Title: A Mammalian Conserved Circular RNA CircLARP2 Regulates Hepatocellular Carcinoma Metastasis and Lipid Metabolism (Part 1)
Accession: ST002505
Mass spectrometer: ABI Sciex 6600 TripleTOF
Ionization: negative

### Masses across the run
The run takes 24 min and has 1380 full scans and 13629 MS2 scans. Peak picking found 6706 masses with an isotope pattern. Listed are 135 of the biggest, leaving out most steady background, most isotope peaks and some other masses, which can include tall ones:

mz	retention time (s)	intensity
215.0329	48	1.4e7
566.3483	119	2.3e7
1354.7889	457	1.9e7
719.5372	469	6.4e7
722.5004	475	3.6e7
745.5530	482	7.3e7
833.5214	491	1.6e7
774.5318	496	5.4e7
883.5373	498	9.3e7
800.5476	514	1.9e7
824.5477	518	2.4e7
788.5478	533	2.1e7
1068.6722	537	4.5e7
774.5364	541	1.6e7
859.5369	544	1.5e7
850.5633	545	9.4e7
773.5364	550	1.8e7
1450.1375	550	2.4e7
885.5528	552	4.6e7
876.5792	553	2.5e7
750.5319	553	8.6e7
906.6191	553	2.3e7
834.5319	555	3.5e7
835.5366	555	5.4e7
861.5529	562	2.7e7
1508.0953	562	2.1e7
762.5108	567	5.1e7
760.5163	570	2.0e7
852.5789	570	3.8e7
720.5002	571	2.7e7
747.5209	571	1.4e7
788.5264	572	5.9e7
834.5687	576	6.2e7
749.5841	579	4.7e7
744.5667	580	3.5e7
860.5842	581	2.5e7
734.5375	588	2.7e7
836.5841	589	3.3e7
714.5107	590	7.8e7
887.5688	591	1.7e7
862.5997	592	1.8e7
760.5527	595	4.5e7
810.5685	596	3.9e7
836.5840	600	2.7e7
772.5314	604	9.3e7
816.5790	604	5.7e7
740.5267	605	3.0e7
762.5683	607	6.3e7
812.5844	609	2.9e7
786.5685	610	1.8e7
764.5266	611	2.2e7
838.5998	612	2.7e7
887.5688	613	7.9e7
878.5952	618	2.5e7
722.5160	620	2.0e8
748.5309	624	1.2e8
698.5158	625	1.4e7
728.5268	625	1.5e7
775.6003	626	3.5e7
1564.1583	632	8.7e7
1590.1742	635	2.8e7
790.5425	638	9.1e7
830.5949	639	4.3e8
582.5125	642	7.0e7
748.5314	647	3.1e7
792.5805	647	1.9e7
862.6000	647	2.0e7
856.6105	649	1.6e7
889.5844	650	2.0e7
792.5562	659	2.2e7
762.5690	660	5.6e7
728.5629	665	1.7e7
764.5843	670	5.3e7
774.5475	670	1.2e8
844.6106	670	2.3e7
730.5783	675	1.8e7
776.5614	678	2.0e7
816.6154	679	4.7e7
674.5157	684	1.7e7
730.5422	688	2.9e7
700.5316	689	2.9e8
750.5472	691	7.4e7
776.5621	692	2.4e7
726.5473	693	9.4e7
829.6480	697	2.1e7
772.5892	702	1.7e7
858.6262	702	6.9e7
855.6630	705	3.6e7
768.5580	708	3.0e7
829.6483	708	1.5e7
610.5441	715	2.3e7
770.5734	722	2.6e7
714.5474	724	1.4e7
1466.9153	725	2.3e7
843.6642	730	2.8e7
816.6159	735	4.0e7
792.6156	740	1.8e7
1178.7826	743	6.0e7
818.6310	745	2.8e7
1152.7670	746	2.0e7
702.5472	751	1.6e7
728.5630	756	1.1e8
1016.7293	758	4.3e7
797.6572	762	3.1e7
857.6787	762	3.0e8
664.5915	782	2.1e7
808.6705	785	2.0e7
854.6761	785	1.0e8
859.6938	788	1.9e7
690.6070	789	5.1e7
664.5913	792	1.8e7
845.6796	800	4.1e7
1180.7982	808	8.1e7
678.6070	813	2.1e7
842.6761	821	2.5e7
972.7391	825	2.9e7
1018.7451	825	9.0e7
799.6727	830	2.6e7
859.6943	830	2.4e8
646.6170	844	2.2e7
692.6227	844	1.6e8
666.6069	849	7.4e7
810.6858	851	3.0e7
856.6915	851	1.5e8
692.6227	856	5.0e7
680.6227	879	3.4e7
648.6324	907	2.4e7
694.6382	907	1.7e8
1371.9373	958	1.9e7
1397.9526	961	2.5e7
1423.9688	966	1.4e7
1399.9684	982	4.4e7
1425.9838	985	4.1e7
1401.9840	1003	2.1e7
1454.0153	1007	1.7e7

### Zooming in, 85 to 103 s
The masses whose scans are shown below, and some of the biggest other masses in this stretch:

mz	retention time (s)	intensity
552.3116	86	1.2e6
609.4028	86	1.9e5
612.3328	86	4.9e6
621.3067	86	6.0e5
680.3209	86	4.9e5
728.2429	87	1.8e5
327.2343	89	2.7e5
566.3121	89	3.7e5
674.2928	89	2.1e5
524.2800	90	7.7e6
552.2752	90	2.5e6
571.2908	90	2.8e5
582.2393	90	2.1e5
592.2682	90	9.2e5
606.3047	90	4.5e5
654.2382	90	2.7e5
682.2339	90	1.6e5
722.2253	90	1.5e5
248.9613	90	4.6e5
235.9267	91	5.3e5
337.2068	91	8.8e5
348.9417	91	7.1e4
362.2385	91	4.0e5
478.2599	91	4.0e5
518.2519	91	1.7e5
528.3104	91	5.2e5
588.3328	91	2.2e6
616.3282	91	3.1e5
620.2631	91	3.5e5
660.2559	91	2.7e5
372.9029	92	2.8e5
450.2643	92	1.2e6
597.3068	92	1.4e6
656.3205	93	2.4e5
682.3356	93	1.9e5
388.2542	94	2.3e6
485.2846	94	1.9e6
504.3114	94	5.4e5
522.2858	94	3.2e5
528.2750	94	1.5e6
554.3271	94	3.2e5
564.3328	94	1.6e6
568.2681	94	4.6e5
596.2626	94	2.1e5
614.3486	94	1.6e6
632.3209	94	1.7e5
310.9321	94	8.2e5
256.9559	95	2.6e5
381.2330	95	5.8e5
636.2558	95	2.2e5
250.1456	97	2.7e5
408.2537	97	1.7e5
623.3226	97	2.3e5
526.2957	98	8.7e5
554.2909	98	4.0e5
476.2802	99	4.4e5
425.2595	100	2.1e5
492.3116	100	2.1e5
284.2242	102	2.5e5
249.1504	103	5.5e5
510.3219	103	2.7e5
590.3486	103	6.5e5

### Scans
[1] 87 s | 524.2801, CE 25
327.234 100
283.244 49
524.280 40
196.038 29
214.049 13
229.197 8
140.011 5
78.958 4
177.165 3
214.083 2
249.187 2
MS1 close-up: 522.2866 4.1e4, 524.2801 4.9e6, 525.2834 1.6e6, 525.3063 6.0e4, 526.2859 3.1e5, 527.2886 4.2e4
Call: Fragments are those of a lysophosphatidylethanolamine. Mass fits LPE 22:6, C27H44NO7P, as [M-H]-.
Fragment ions:
- 196.038 C5H11NO5P-
- 214.049 C5H13NO6P-
- 229.197 C17H25-
- 283.244 C21H31-
- 327.234 C22H31O2-
- 524.280 C27H43NO7P- (precursor)

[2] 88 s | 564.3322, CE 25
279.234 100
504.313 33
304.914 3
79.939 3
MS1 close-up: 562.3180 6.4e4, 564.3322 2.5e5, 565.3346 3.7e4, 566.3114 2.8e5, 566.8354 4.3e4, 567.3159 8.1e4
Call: Likely formula C26H50NO7P ([M+HCOO]-, ion C27H51NO9P-). (p = 0.98). Likely class: Glycerophospholipids.
Fragment ions:
- 279.234 C18H31O2-
- 504.313 C25H47NO7P- (C2H4O2 lost)

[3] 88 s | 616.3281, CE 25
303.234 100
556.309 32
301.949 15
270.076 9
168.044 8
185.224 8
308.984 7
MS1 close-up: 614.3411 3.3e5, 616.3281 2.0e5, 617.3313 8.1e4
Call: Likely formula C29H50NO8P ([M+HCOO]-, ion C30H51NO10P-). (p = 0.97). Likely class: Glycerophospholipids.
Candidates for C29H50NO8P [M+HCOO]-, with the chance of each:
- 12% CCCCCC=CCC=CCC=CCC=CCCCC(=O)OC(COC=O)COP(=O)([O-])OCC[N+](C)(C)C (in silico)
- 3% CCCCCC=CCC=CCC=CCC=CCCCC(=O)OCC(COP(=O)([O-])OCC[N+](C)(C)C)OC=O (in silico)
- 85% something else
Fragment ions:
- 168.044 C4H11NO4P-
- 270.076 C8H17NO7P-
- 303.234 C20H31O2-

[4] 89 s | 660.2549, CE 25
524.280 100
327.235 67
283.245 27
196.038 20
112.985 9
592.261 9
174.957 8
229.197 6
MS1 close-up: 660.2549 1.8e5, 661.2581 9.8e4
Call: Ion C31H37ClF2N7O5-; neutral C31H38ClF2N7O5, RDBE 15; structure open.

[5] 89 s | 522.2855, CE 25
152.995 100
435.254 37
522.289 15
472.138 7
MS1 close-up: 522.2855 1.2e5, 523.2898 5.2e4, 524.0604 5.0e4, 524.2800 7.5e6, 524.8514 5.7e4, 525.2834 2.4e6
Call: Likely the lipid LPS 18:1 (C24H46NO9P, [M-H]-). A better scan would help confirm this. (p = 0.80).
Fragment ions:
- 152.995 C3H6O5P-
- 435.254 C21H40O7P- (C3H5NO2 lost)
- 522.289 C24H45NO9P- (precursor)

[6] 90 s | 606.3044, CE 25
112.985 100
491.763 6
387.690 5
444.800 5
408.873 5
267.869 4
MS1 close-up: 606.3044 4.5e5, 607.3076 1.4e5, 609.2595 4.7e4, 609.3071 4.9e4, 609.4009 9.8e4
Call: Tentatively the lipid LPE 19:1 (C24H48NO7P, [M+CF3COO]-). Another ion of the same compound would help confirm this. (p = 0.54)

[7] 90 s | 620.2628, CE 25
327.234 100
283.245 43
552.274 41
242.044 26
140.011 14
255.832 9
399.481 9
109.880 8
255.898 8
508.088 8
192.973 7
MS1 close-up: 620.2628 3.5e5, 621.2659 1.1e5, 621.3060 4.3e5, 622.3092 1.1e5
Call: Tentative formulas, best first: C33H38N3O9- 0.10.

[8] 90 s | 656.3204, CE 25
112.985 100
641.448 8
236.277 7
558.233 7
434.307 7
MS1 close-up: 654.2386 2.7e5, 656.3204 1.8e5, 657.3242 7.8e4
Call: Ion formula probably C30H52NNaO11P-. Another ion of the same compound would help confirm this. (p = 0.81).
Fragment ions:
- 112.985 C2H2NaO4-

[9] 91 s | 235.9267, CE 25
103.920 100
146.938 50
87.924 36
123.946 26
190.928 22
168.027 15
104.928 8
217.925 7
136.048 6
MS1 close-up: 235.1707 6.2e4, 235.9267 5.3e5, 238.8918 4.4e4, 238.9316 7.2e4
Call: Likely inorganic or metal-containing ion. (p = 0.80)

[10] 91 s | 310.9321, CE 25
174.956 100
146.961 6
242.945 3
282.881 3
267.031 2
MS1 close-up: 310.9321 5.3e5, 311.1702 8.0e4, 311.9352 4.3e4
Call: Likely inorganic or metal-containing ion. (p = 0.80)

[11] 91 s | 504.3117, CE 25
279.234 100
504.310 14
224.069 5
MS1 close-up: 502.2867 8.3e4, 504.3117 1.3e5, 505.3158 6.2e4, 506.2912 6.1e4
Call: Comes out with scan 2, whose fragments include this mass, so it may be a piece broken off in the ion source. Without that clue: Likely formula C25H48NO7P ([M-H]-, ion C25H47NO7P-). (p = 0.99). Likely class: Glycerophospholipids.
Candidates for C25H48NO7P [M-H]-, with the chance of each:
- 13% CCCCCC=CCC=CCCCCCCCC(=O)OCC(O)COP(=O)(O)OCCN(C)C (in silico)
- 13% CCCCCC=CCC=CCCCCCCCC(=O)OC(CO)COP(=O)(O)OCCN(C)C
- 74% something else
Fragment ions:
- 224.069 C7H15NO5P-
- 279.234 C18H31O2-
- 504.310 C25H47NO7P- (precursor)

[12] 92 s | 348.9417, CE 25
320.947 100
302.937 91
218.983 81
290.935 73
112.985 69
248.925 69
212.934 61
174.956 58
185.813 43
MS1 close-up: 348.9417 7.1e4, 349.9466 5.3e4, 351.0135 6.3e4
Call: Likely inorganic or metal-containing ion. (p = 0.80)

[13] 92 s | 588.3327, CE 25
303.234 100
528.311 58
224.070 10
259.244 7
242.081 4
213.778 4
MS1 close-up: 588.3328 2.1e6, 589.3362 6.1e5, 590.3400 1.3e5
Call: lysophosphatidylcholine; LPC 20:4; C28H50NO7P; [M+HCOO]-. The chain is known only by its carbons and double bonds.
Fragment ions:
- 224.070 C7H15NO5P-
- 259.244 C19H31-
- 303.234 C20H31O2-
- 528.311 C27H47NO7P- (C2H4O2 lost)

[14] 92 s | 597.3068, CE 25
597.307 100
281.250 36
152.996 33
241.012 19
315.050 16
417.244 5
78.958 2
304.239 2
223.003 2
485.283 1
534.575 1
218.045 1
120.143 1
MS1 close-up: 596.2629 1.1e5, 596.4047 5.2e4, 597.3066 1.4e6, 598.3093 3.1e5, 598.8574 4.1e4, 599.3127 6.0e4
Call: [M-H]- of LPI 18:1, C27H51O12P (rule-based lipid annotation). The chain is known only by its carbons and double bonds.
Fragment ions:
- 152.996 C3H6O5P-
- 223.003 C6H8O7P-
- 241.012 C6H10O8P-
- 281.250 C18H33O2-
- 315.050 C9H16O10P-
- 597.307 C27H50O12P- (precursor)

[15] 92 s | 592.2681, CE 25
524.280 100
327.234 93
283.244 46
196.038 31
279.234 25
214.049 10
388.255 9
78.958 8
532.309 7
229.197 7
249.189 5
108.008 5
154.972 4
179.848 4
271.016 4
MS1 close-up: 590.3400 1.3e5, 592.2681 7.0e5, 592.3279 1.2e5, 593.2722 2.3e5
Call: Elutes with scan 1, and the two masses fit one molecule, C27H44NO7P, as [M-H]- there and [M-H+HCOONa]- here. The ion is then C28H44NNaO9P-.
Fragment ions:
- 108.008 C3H3NNaO2-
- 229.197 C17H25-
- 279.234 C18H31O2-
- 283.244 C21H31-
- 327.234 C22H31O2-
- 524.280 C27H43NO7P- (CHNaO2 lost)

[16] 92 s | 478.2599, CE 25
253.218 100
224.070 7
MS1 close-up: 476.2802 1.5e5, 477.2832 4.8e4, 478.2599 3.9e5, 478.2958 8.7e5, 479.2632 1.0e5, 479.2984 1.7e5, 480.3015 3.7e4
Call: Tentative formulas, best first: C22H41NO8P- 0.75. If right, neutral C22H42NO8P, [M-H]-. Under C22H41NO8P-: fragment formulas: 253.218 C16H29O2-, 224.070 C7H15NO5P-. The spectrum may be mixed.

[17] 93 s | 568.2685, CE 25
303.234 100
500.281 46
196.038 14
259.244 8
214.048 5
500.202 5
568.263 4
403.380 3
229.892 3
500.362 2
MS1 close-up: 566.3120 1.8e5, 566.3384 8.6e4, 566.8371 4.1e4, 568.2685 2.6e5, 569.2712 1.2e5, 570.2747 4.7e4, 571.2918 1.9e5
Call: Tentative formulas, best first: C28H43NO9P- 0.28.

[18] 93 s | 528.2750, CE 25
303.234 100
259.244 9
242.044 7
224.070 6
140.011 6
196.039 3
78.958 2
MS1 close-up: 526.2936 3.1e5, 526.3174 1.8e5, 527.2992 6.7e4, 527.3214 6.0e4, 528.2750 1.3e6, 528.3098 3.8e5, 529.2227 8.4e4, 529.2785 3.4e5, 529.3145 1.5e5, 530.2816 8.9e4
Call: Likely formula C26H44NO8P ([M-H]-, ion C26H43NO8P-). (p = 0.86). Likely class: Glycerophospholipids.
Candidates for C26H44NO8P [M-H]-, with the chance of each:
- 12% CCCCCC=CCC=CCC=CCC=CCCCC(=O)OC(COC=O)COP(=O)(O)OCCN (in silico)
- 6% CCCCCC=CCC=CCC=CCC=CCCCC(=O)OCC(COP(=O)(O)OCCN)OC=O (in silico)
- 82% something else
Fragment ions:
- 224.070 C7H15NO5P-
- 242.044 C6H13NO7P-
- 259.244 C19H31-
- 303.234 C20H31O2-

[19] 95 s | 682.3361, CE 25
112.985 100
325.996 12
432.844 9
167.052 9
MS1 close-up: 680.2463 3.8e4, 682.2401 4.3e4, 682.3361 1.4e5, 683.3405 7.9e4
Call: Ion formula probably C32H54NNaO11P-. Another ion of the same compound would help confirm this.

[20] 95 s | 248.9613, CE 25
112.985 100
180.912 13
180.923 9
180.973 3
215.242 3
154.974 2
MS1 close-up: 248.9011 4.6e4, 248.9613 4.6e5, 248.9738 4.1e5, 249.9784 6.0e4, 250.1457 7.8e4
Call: Ion formula C10H2O6P-; adduct and structure open. Possibly formed in the source. The spectrum may be mixed.

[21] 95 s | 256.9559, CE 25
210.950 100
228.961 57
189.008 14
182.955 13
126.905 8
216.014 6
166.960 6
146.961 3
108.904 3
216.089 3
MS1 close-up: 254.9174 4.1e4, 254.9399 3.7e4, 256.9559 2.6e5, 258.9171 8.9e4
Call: Likely inorganic or metal-containing ion. (p = 0.80)

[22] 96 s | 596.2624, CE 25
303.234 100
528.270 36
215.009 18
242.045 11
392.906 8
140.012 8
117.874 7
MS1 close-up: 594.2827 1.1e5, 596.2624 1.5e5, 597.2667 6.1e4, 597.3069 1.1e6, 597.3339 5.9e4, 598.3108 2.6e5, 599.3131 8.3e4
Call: Appears at about the same time as scan 18, and the two masses fit one molecule, C26H44NO8P, as [M-H]- there and [M-H+HCOONa]- here. The ion is then C27H44NNaO10P-.
Fragment ions:
- 215.009 C7H5NO7-•
- 303.234 C20H31O2-

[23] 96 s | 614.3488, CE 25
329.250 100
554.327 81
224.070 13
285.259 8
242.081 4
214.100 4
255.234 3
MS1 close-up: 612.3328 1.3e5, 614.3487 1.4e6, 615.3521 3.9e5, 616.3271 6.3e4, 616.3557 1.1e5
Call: Fragments are those of a lysophosphatidylcholine. Mass fits LPC 22:5, C30H52NO7P, as [M+HCOO]-. Double-bond position and branching are not determined.
Fragment ions:
- 224.070 C7H15NO5P-
- 242.081 C7H17NO6P-
- 285.259 C21H33-
- 329.250 C22H33O2-
- 554.327 C29H49NO7P- (C2H4O2 lost)

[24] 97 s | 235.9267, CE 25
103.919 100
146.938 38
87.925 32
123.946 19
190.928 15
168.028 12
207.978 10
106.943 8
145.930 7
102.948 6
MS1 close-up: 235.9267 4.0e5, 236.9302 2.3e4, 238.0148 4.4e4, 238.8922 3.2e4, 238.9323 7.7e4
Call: Likely inorganic or metal-containing ion. (p = 0.80)

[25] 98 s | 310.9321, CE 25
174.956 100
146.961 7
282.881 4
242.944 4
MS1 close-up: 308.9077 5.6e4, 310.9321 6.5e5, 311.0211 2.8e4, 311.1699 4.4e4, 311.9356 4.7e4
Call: Likely inorganic or metal-containing ion. (p = 0.80)

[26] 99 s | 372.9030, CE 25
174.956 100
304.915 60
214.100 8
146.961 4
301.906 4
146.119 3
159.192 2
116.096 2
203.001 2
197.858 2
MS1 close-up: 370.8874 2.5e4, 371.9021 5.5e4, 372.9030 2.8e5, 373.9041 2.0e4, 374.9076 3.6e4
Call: Likely inorganic or metal-containing ion. (p = 0.80)

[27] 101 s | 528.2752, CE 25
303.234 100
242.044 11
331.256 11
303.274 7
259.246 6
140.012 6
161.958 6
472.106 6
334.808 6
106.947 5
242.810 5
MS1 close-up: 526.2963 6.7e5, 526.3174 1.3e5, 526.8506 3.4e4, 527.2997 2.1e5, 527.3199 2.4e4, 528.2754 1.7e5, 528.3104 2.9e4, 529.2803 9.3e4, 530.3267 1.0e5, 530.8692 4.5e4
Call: Likely formula C26H44NO8P ([M-H]-, ion C26H43NO8P-). (p = 0.83).
Candidates for C26H44NO8P [M-H]-, with the chance of each:
- 12% CCCCCC=CCC=CCC=CCC=CCCCC(=O)OC(COC=O)COP(=O)(O)OCCN (in silico)
- 6% CCCCCC=CCC=CCC=CCC=CCCCC(=O)OCC(COP(=O)(O)OCCN)OC=O (in silico)
- 82% something else
Fragment ions:
- 140.012 C2H7NO4P-
- 242.044 C6H13NO7P-
- 303.234 C20H31O2-

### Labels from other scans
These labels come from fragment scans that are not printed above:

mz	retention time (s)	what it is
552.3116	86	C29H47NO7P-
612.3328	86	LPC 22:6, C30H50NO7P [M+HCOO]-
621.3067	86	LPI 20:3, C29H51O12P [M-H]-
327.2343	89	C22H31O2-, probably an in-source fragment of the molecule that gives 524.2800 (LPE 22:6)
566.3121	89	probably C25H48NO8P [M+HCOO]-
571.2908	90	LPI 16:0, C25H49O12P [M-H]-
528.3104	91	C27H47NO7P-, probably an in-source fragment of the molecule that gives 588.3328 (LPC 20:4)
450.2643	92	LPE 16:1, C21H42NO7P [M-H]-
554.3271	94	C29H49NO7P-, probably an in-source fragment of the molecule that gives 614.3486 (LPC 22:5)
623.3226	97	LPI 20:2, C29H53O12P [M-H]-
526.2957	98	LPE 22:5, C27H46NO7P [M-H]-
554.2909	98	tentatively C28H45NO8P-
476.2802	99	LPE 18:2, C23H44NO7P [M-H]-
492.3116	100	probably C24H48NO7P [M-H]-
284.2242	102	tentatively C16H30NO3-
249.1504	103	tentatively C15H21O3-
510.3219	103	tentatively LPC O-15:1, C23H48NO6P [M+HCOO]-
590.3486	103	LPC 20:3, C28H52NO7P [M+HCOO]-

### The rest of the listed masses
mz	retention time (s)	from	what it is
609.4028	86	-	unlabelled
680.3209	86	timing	probably [M+HCOO+HCOONa]- of the molecule that gives 612.3328 (LPC 22:6)
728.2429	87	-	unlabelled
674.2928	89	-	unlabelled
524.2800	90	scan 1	LPE 22:6, C27H44NO7P [M-H]-
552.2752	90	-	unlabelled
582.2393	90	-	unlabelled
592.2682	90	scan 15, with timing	probably [M-H+HCOONa]- of the molecule that gives 524.2800 (LPE 22:6)
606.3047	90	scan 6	tentatively LPE 19:1, C24H48NO7P [M+CF3COO]-
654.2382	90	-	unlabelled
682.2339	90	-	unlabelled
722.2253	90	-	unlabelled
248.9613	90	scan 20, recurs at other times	probably C10H2O6P- (the spectrum may be mixed) (perhaps background, or a peak's tail)
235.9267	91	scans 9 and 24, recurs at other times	probably an inorganic or metal-containing ion (perhaps background, or a peak's tail)
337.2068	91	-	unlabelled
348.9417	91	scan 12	probably an inorganic or metal-containing ion
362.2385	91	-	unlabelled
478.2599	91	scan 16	unlabelled
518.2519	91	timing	probably [M-H+HCOONa]- of the molecule that gives 450.2643 (LPE 16:1)
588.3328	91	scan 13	LPC 20:4, C28H50NO7P [M+HCOO]-
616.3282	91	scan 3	probably C29H50NO8P [M+HCOO]-
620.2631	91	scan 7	unlabelled
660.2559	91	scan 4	C31H37ClF2N7O5-
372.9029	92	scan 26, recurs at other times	probably an inorganic or metal-containing ion (perhaps background, or a peak's tail)
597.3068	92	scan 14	LPI 18:1, C27H51O12P [M-H]-
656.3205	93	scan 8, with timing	probably [M+HCOO+HCOONa]- of the molecule that gives 588.3328 (LPC 20:4)
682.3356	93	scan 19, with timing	probably [M+HCOO+HCOONa]- of the molecule that gives 614.3486 (LPC 22:5)
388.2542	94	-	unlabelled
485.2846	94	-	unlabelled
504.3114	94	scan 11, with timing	C25H47NO7P-, probably an in-source fragment of the molecule that gives 564.3328 (C26H50NO7P)
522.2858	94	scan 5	likely LPS 18:1, C24H46NO9P [M-H]-
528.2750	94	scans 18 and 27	probably C26H44NO8P [M-H]-
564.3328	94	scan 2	probably C26H50NO7P [M+HCOO]-
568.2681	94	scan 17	unlabelled
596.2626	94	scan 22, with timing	probably [M-H+HCOONa]- of the molecule that gives 528.2750 (C26H44NO8P)
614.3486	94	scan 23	LPC 22:5, C30H52NO7P [M+HCOO]-
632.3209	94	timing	probably [M+HCOO+HCOONa]- of the molecule that gives 564.3328 (C26H50NO7P)
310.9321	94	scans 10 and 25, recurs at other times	probably an inorganic or metal-containing ion (perhaps background, or a peak's tail)
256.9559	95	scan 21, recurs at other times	probably an inorganic or metal-containing ion (perhaps background, or a peak's tail)
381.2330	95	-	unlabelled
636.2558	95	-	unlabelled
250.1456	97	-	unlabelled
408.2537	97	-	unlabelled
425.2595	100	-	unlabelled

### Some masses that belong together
- At 86 s, 2 masses probably come from one molecule, LPC 22:6 (C30H50NO7P): 612.3328 [M+HCOO]- and 680.3209 [M+HCOO+HCOONa]-.
- At 90 s, 3 masses probably come from one molecule, LPE 22:6 (C27H44NO7P): 524.2800 [M-H]-, 592.2682 [M-H+HCOONa]- and 327.2343 fragment.
- At 91 s, 3 masses probably come from one molecule, LPC 20:4 (C28H50NO7P): 588.3328 [M+HCOO]-, 656.3205 [M+HCOO+HCOONa]- and 528.3104 fragment.
- At 92 s, 2 masses probably come from one molecule, LPE 16:1 (C21H42NO7P): 450.2643 [M-H]- and 518.2519 [M-H+HCOONa]-.
- At 94 s, 3 masses probably come from one molecule, LPC 22:5 (C30H52NO7P): 614.3486 [M+HCOO]-, 682.3356 [M+HCOO+HCOONa]- and 554.3271 fragment.
- At 94 s, 3 masses probably come from one molecule, C26H50NO7P: 564.3328 [M+HCOO]-, 632.3209 [M+HCOO+HCOONa]- and 504.3114 fragment.
- At 94 s, 2 masses probably come from one molecule, C26H44NO8P: 528.2750 [M-H]- and 596.2626 [M-H+HCOONa]-.